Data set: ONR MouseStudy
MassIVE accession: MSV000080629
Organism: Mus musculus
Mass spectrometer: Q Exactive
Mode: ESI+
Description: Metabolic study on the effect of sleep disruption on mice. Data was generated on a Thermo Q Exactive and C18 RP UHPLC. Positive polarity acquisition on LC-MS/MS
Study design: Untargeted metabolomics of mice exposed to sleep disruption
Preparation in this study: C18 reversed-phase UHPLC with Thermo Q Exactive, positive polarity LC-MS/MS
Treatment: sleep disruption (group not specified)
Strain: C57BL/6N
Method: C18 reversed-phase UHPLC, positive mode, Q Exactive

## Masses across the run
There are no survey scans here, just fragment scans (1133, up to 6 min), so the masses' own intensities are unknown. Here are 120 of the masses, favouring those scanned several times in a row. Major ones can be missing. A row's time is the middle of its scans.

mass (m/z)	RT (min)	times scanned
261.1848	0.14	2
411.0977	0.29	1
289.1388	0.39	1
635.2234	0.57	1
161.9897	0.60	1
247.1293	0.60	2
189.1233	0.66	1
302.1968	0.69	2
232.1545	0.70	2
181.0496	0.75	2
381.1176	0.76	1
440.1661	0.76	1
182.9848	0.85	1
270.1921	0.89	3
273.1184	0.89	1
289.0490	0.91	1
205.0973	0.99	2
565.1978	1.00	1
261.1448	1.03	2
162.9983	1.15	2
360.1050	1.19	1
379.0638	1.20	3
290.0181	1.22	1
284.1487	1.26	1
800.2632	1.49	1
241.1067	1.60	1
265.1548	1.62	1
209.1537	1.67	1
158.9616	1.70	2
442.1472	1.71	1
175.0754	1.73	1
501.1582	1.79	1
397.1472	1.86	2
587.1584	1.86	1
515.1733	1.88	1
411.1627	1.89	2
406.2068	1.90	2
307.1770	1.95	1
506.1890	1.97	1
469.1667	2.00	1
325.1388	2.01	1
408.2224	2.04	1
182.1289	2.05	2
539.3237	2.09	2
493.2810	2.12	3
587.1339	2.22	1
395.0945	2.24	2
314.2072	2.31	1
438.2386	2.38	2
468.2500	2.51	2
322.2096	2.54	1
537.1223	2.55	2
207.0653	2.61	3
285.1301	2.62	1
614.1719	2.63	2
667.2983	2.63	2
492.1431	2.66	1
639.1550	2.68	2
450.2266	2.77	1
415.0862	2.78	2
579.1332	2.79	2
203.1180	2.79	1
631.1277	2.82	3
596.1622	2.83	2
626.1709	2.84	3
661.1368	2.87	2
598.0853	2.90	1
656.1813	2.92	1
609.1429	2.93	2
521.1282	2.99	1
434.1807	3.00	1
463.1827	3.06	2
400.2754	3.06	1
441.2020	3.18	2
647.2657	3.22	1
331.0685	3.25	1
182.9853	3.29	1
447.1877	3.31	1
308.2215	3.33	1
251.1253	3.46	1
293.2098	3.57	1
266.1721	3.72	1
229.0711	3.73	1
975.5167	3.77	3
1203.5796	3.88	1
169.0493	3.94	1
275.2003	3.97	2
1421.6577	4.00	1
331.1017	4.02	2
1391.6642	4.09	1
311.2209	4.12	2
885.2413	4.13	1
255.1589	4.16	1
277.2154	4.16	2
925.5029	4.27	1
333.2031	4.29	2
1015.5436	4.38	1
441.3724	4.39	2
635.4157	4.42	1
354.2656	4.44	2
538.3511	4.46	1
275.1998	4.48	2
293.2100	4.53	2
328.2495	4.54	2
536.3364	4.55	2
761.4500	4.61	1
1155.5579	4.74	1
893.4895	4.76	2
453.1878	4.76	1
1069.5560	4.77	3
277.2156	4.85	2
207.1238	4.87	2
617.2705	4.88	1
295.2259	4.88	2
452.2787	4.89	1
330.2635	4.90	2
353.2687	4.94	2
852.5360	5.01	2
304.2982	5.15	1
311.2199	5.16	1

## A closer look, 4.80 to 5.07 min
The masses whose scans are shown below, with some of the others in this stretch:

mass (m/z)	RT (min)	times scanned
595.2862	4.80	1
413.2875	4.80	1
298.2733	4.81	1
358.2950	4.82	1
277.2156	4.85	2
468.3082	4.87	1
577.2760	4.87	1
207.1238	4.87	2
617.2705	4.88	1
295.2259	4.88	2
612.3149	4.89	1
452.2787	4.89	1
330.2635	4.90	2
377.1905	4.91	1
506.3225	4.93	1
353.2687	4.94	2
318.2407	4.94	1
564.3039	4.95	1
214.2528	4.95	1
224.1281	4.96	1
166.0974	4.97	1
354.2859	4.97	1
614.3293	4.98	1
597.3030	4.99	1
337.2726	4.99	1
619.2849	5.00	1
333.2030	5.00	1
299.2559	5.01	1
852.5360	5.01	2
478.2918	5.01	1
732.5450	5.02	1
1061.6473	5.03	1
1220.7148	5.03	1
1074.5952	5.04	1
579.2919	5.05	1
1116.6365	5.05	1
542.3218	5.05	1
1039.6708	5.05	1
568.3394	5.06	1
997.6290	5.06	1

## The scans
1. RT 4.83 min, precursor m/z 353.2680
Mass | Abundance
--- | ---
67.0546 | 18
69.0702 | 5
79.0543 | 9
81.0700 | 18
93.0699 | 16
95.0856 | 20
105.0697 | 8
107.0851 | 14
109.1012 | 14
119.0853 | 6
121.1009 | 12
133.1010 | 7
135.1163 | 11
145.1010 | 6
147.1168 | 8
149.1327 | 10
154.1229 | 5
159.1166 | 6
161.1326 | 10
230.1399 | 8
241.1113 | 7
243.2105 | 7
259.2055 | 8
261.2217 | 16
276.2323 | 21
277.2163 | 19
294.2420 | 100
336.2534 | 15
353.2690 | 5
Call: Best ion formula, uncertain: C21H37O4+. (p = 0.78).
Peaks: 67.0546 C5H7+; 69.0702 C5H9+; 79.0543 C6H7+; 81.0700 C6H9+; 93.0699 C7H9+; 95.0856 C7H11+; 105.0697 C8H9+; 107.0851 C8H11+; 109.1012 C8H13+; 119.0853 C9H11+; 121.1009 C9H13+; 133.1010 C10H13+; 135.1163 C10H15+; 145.1010 C11H13+; 147.1168 C11H15+; 149.1327 C11H17+; 159.1166 C12H15+; 161.1326 C12H17+; 243.2105 C18H27+; 259.2055 C18H27O+; 261.2217 C18H29O+ loss of C3H8O3; 277.2163 C18H29O2+ loss of C3H8O2; 353.2690 C21H37O4+ precursor

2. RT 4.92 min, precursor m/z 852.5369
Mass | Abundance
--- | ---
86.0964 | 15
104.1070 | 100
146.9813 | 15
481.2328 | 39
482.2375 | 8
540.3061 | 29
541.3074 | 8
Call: Best ion formula, uncertain: C44H80NNaO11P+. (p = 0.53).
Peaks: 86.0964 C5H12N+; 104.1070 C5H14NO+; 146.9813 C2H5NaO4P+

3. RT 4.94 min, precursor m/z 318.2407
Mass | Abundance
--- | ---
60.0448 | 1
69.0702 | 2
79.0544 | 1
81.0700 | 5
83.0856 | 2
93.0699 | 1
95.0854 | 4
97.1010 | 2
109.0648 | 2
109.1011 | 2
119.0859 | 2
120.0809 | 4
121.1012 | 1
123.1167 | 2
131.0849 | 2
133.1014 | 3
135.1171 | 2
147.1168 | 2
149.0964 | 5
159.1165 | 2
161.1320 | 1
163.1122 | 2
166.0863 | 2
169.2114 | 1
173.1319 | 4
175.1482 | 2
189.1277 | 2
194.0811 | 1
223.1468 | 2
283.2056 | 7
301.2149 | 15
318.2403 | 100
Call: Losses from the precursor: NH3 to 301.2149. Candidate ion formulas, none certain: C20H32NO2+, score 0.78. If C20H32NO2+: fragments: 301.2149 C20H29O2+, 283.2056 C20H27O+, 223.1468 C17H19+, 189.1277 C13H17O+, 175.1482 C13H19+, 173.1319 C13H17+, 166.0863 C9H12NO2+, 163.1122 C11H15O+, 161.1320 C12H17+, 159.1165 C12H15+, 149.0964 C10H13O+, 147.1168 C11H15+, 135.1171 C10H15+, 133.1014 C10H13+, 131.0849 C10H11+, 123.1167 C9H15+, 121.1012 C9H13+, 120.0809 C8H10N+, 119.0859 C9H11+, 109.1011 C8H13+, 109.0648 C7H9O+, 97.1010 C7H13+, 95.0854 C7H11+, 93.0699 C7H9+, 83.0856 C6H11+, 81.0700 C6H9+, 79.0544 C6H7+, 69.0702 C5H9+, 60.0448 C2H6NO+.

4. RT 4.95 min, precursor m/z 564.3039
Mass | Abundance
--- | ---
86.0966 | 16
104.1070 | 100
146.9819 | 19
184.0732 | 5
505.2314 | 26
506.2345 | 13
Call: Tentatively the lipid LPC 20:5 (C28H48NO7P, [M+Na]+). (p = 0.66).
Peaks: 86.0966 C5H12N+; 104.1070 C5H14NO+; 146.9819 C2H5NaO4P+; 505.2314 C25H39NaO7P+ loss of C3H9N

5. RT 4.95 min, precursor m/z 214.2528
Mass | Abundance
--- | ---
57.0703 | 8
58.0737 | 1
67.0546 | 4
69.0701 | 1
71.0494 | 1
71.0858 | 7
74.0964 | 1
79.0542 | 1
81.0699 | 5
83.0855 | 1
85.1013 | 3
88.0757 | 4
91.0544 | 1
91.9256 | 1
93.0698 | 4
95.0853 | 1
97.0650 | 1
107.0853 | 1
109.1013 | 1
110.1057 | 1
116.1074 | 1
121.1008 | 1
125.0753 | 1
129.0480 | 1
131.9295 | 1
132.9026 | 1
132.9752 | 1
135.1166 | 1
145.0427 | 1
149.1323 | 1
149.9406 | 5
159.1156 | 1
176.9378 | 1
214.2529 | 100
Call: Ion formula C14H32N+; adduct and structure open.

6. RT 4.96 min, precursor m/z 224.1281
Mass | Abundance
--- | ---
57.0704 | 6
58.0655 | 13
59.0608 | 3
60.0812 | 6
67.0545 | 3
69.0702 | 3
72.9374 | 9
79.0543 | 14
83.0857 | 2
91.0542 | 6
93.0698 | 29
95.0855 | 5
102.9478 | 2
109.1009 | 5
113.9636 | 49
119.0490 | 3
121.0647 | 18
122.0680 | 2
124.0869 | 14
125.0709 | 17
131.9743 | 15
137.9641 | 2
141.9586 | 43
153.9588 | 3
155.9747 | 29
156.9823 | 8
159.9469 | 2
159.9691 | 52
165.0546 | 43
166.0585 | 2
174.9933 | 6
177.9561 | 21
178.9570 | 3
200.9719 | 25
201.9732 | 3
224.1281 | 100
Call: Best ion formula, uncertain: C12H18NO3+. Much of the strong signal is not assigned to this ion.

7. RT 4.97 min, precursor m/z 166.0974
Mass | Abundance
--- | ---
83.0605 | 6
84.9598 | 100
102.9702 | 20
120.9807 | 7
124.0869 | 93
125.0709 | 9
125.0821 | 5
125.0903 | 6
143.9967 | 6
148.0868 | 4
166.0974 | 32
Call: Best ion formula, uncertain: C8H12N3O+.

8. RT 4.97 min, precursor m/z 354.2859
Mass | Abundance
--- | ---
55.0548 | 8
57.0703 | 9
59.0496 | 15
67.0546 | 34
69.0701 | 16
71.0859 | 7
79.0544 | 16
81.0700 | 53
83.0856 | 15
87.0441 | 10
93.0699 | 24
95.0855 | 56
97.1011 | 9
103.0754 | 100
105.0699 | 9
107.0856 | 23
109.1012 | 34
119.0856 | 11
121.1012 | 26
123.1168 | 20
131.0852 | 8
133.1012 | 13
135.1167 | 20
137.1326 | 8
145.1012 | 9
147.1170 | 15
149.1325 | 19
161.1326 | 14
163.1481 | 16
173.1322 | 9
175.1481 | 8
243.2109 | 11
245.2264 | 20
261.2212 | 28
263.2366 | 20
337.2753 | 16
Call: C17H40NO6+; most likely C17H36O6 as [M+NH4]+. No structure assigned. (p = 0.78). Class: Organooxygen compounds. A better scan would help confirm this.
Peaks: 55.0548 C4H7+; 57.0703 C4H9+; 59.0496 C3H7O+; 67.0546 C5H7+; 69.0701 C5H9+; 71.0859 C5H11+; 79.0544 C6H7+; 81.0700 C6H9+; 83.0856 C6H11+; 87.0441 C4H7O2+; 93.0699 C7H9+; 95.0855 C7H11+; 97.1011 C7H13+; 103.0754 C5H11O2+; 105.0699 C8H9+; 107.0856 C8H11+; 109.1012 C8H13+; 119.0856 C9H11+; 121.1012 C9H13+; 123.1168 C9H15+; 131.0852 C10H11+; 133.1012 C10H13+; 135.1167 C10H15+; 137.1326 C10H17+; 145.1012 C11H13+; 147.1170 C11H15+; 149.1325 C11H17+; 161.1326 C12H17+; 163.1481 C12H19+; 173.1322 C13H17+; 175.1481 C13H19+
Ranked candidates for C17H36O6 [M+NH4]+: 11% CCCCCCOCCOCCOCCOCCOCCOC; 89% other

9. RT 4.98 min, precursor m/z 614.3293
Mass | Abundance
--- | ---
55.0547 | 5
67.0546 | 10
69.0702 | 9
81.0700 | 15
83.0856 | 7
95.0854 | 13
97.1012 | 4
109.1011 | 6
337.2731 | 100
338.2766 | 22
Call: Tentatively the lipid LPI 18:2 (C27H49O12P, [M+NH4]+). (p = 0.59).
Peaks: 55.0547 C4H7+; 67.0546 C5H7+; 69.0702 C5H9+; 81.0700 C6H9+; 83.0856 C6H11+; 95.0854 C7H11+; 97.1012 C7H13+; 109.1011 C8H13+; 337.2731 C21H37O3+

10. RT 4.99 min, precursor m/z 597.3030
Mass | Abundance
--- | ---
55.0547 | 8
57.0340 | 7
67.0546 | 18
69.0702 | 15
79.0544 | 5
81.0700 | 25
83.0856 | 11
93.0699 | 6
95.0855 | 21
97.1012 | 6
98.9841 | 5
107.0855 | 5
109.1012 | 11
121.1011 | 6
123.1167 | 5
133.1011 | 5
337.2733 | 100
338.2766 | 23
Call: Comes out with scan 9, and the two masses fit one molecule, C27H49O12P, as [M+NH4]+ there and [M+H]+ here. Tentatively the lipid LPI 18:2 (C27H49O12P, [M+H]+). (p = 0.64).
Peaks: 55.0547 C4H7+; 57.0340 C3H5O+; 67.0546 C5H7+; 69.0702 C5H9+; 79.0544 C6H7+; 81.0700 C6H9+; 83.0856 C6H11+; 93.0699 C7H9+; 95.0855 C7H11+; 97.1012 C7H13+; 98.9841 H4O4P+; 107.0855 C8H11+; 109.1012 C8H13+; 121.1011 C9H13+; 123.1167 C9H15+; 133.1011 C10H13+; 337.2733 C21H37O3+

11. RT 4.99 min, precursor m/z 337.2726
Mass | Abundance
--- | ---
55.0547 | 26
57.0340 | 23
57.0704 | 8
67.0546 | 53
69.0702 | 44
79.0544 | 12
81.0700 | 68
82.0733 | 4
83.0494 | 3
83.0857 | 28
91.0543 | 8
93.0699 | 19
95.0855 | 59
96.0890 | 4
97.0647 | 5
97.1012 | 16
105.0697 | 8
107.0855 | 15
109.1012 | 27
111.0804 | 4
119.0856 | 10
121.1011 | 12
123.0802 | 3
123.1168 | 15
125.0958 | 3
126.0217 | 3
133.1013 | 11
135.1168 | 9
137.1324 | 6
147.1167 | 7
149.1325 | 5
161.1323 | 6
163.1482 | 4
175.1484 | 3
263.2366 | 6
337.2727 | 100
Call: Likely the lipid MG 18:2 (C21H38O4, [M+H-H2O]+). (p = 0.70).
Peaks: 55.0547 C4H7+; 57.0340 C3H5O+; 57.0704 C4H9+; 67.0546 C5H7+; 69.0702 C5H9+; 79.0544 C6H7+; 81.0700 C6H9+; 83.0494 C5H7O+; 83.0857 C6H11+; 91.0543 C7H7+; 93.0699 C7H9+; 95.0855 C7H11+; 97.0647 C6H9O+; 97.1012 C7H13+; 105.0697 C8H9+; 107.0855 C8H11+; 109.1012 C8H13+; 111.0804 C7H11O+; 119.0856 C9H11+; 121.1011 C9H13+; 123.0802 C8H11O+; 123.1168 C9H15+; 125.0958 C8H13O+; 133.1013 C10H13+; 135.1168 C10H15+; 137.1324 C10H17+; 147.1167 C11H15+; 149.1325 C11H17+; 161.1323 C12H17+; 163.1482 C12H19+; 175.1484 C13H19+; 263.2366 C18H31O+ loss of C3H6O2; 337.2727 C21H37O3+ precursor

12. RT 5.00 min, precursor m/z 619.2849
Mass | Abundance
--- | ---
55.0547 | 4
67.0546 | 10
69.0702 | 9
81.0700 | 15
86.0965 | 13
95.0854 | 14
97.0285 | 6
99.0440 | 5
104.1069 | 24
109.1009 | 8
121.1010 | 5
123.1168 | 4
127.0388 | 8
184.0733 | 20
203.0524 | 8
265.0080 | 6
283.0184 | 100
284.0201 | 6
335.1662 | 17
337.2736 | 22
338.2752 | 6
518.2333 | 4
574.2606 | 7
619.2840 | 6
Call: Elutes with scan 9, and the two masses fit one molecule, C27H49O12P, as [M+NH4]+ there and [M+Na]+ here. Without that clue: Low-mass fragments fit 121.1010 C9H13+, 109.1009 C8H13+, 104.1069 C5H14NO+, 95.0854 C7H11+, 86.0965 C5H12N+, 81.0700 C6H9+, 69.0702 C5H9+, 67.0546 C5H7+. Possible markers: 104.1069 (choline).

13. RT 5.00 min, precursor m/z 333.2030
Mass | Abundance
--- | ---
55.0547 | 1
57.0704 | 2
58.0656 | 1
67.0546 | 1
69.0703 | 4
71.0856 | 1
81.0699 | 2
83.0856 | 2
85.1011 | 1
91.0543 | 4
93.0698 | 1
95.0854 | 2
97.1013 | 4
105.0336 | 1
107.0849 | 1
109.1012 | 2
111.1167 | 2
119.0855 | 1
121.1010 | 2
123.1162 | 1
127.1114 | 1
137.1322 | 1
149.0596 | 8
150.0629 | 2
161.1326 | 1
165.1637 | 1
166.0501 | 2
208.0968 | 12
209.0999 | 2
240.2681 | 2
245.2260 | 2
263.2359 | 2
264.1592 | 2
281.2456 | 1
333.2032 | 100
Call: Best ion formula, uncertain: C18H30NaO4+. (p = 0.59).
Peaks: 55.0547 C4H7+; 57.0704 C4H9+; 67.0546 C5H7+; 69.0703 C5H9+; 71.0856 C5H11+; 81.0699 C6H9+; 83.0856 C6H11+; 85.1011 C6H13+; 91.0543 C7H7+; 93.0698 C7H9+; 95.0854 C7H11+; 97.1013 C7H13+; 105.0336 C7H5O+; 107.0849 C8H11+; 109.1012 C8H13+; 111.1167 C8H15+; 119.0855 C9H11+; 121.1010 C9H13+; 123.1162 C9H15+; 127.1114 C8H15O+; 137.1322 C10H17+; 149.0596 C9H9O2+; 161.1326 C12H17+; 165.1637 C12H21+; 333.2032 C18H30NaO4+ precursor

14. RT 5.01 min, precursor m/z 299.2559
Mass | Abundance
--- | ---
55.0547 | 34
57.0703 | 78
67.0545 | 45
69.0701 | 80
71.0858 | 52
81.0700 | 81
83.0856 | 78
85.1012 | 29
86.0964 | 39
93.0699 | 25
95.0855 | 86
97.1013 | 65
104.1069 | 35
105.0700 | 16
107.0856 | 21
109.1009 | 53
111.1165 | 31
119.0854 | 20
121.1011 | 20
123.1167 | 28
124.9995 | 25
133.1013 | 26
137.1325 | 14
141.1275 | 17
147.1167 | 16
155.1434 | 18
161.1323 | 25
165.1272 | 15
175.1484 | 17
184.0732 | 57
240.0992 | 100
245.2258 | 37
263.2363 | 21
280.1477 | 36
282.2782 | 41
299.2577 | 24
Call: Low-mass fragments fit 111.1165 C8H15+, 109.1009 C8H13+, 97.1013 C7H13+, 95.0855 C7H11+, 93.0699 C7H9+, 86.0964 C5H12N+, 85.1012 C6H13+, 83.0856 C6H11+, 81.0700 C6H9+, 71.0858 C5H11+, 69.0701 C5H9+, 67.0545 C5H7+, 57.0703 C4H9+, 55.0547 C4H7+.

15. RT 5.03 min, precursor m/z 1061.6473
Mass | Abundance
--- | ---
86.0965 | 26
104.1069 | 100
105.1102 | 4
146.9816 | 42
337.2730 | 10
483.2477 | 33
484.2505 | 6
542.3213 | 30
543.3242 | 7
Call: Best ion formula, uncertain: C52H100N2NaO14P2+. (p = 0.62).
Peaks: 86.0965 C5H12N+; 104.1069 C5H14NO+; 146.9816 C2H5NaO4P+

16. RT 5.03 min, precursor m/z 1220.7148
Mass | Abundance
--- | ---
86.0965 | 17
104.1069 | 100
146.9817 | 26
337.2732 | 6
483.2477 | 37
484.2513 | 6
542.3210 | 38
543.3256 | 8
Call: Low-mass fragments fit 104.1069 C5H14NO+, 86.0965 C5H12N+. Possible markers: 104.1069 (choline).

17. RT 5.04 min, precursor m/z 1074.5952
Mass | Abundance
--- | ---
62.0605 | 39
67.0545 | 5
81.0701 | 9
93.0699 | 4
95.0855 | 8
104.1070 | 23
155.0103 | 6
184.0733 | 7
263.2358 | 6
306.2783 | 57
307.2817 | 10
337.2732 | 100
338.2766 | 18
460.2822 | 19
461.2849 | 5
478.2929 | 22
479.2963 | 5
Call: Low-mass fragments fit 104.1070 C5H14NO+, 95.0855 C7H11+, 81.0701 C6H9+, 62.0605 C2H8NO+. Possible markers: 104.1070 (choline).

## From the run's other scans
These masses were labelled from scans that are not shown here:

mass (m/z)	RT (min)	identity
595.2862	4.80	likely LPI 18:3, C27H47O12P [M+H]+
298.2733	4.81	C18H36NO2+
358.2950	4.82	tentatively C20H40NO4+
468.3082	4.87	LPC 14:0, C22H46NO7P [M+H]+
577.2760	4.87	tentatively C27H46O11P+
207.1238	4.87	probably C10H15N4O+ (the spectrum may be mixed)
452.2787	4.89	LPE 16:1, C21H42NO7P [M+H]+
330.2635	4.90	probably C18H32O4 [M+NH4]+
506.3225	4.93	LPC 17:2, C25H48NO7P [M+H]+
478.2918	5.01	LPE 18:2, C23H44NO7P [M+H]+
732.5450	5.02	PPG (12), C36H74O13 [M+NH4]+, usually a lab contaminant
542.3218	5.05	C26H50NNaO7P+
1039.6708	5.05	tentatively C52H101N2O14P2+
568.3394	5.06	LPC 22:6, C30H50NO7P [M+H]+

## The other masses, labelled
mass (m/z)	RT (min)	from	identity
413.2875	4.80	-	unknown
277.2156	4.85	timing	probably [M+H-2H2O]+ of the molecule that gives 330.2635 (C18H32O4)
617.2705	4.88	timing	probably [M+Na]+ of the molecule that gives 595.2862 (likely LPI 18:3)
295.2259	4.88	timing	probably [M+H-H2O]+ of the molecule that gives 330.2635 (C18H32O4)
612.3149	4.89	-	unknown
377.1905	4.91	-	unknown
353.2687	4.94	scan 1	tentatively C21H37O4+
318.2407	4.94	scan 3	unknown
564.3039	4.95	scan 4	tentatively LPC 20:5, C28H48NO7P [M+Na]+
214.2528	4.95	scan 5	probably C14H32N+
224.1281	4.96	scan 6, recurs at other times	tentatively C12H18NO3+ (the spectrum may be mixed) (perhaps background, or a peak's tail)
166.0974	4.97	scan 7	tentatively C8H12N3O+
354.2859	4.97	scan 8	probably C17H36O6 [M+NH4]+
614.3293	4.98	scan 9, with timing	probably [M+NH4]+ of the molecule that gives 597.3030 (tentatively LPI 18:2)
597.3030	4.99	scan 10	tentatively LPI 18:2, C27H49O12P [M+H]+
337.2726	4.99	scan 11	likely MG 18:2, C21H38O4 [M+H-H2O]+
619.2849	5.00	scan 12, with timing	probably [M+Na]+ of the molecule that gives 597.3030 (tentatively LPI 18:2)
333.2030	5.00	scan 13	tentatively C18H30NaO4+
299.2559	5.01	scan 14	unknown
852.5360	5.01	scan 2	tentatively C44H80NNaO11P+
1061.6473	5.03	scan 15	tentatively C52H100N2NaO14P2+
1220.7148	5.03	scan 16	unknown
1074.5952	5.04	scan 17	unknown
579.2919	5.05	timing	probably [M+H-H2O]+ of the molecule that gives 597.3030 (tentatively LPI 18:2)
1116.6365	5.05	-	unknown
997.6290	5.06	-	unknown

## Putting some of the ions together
- At 4.80 min, 2 masses probably come from one molecule, likely LPI 18:3 (C27H47O12P): 595.2862 [M+H]+ and 617.2705 [M+Na]+.
- At 4.90 min, 3 masses probably come from one molecule, C18H32O4: 330.2635 [M+NH4]+, 295.2259 [M+H-H2O]+ and 277.2156 [M+H-2H2O]+.
- At 4.99 min, 4 masses probably come from one molecule, tentatively LPI 18:2 (C27H49O12P): 597.3030 [M+H]+, 619.2849 [M+Na]+, 614.3293 [M+NH4]+ and 579.2919 [M+H-H2O]+.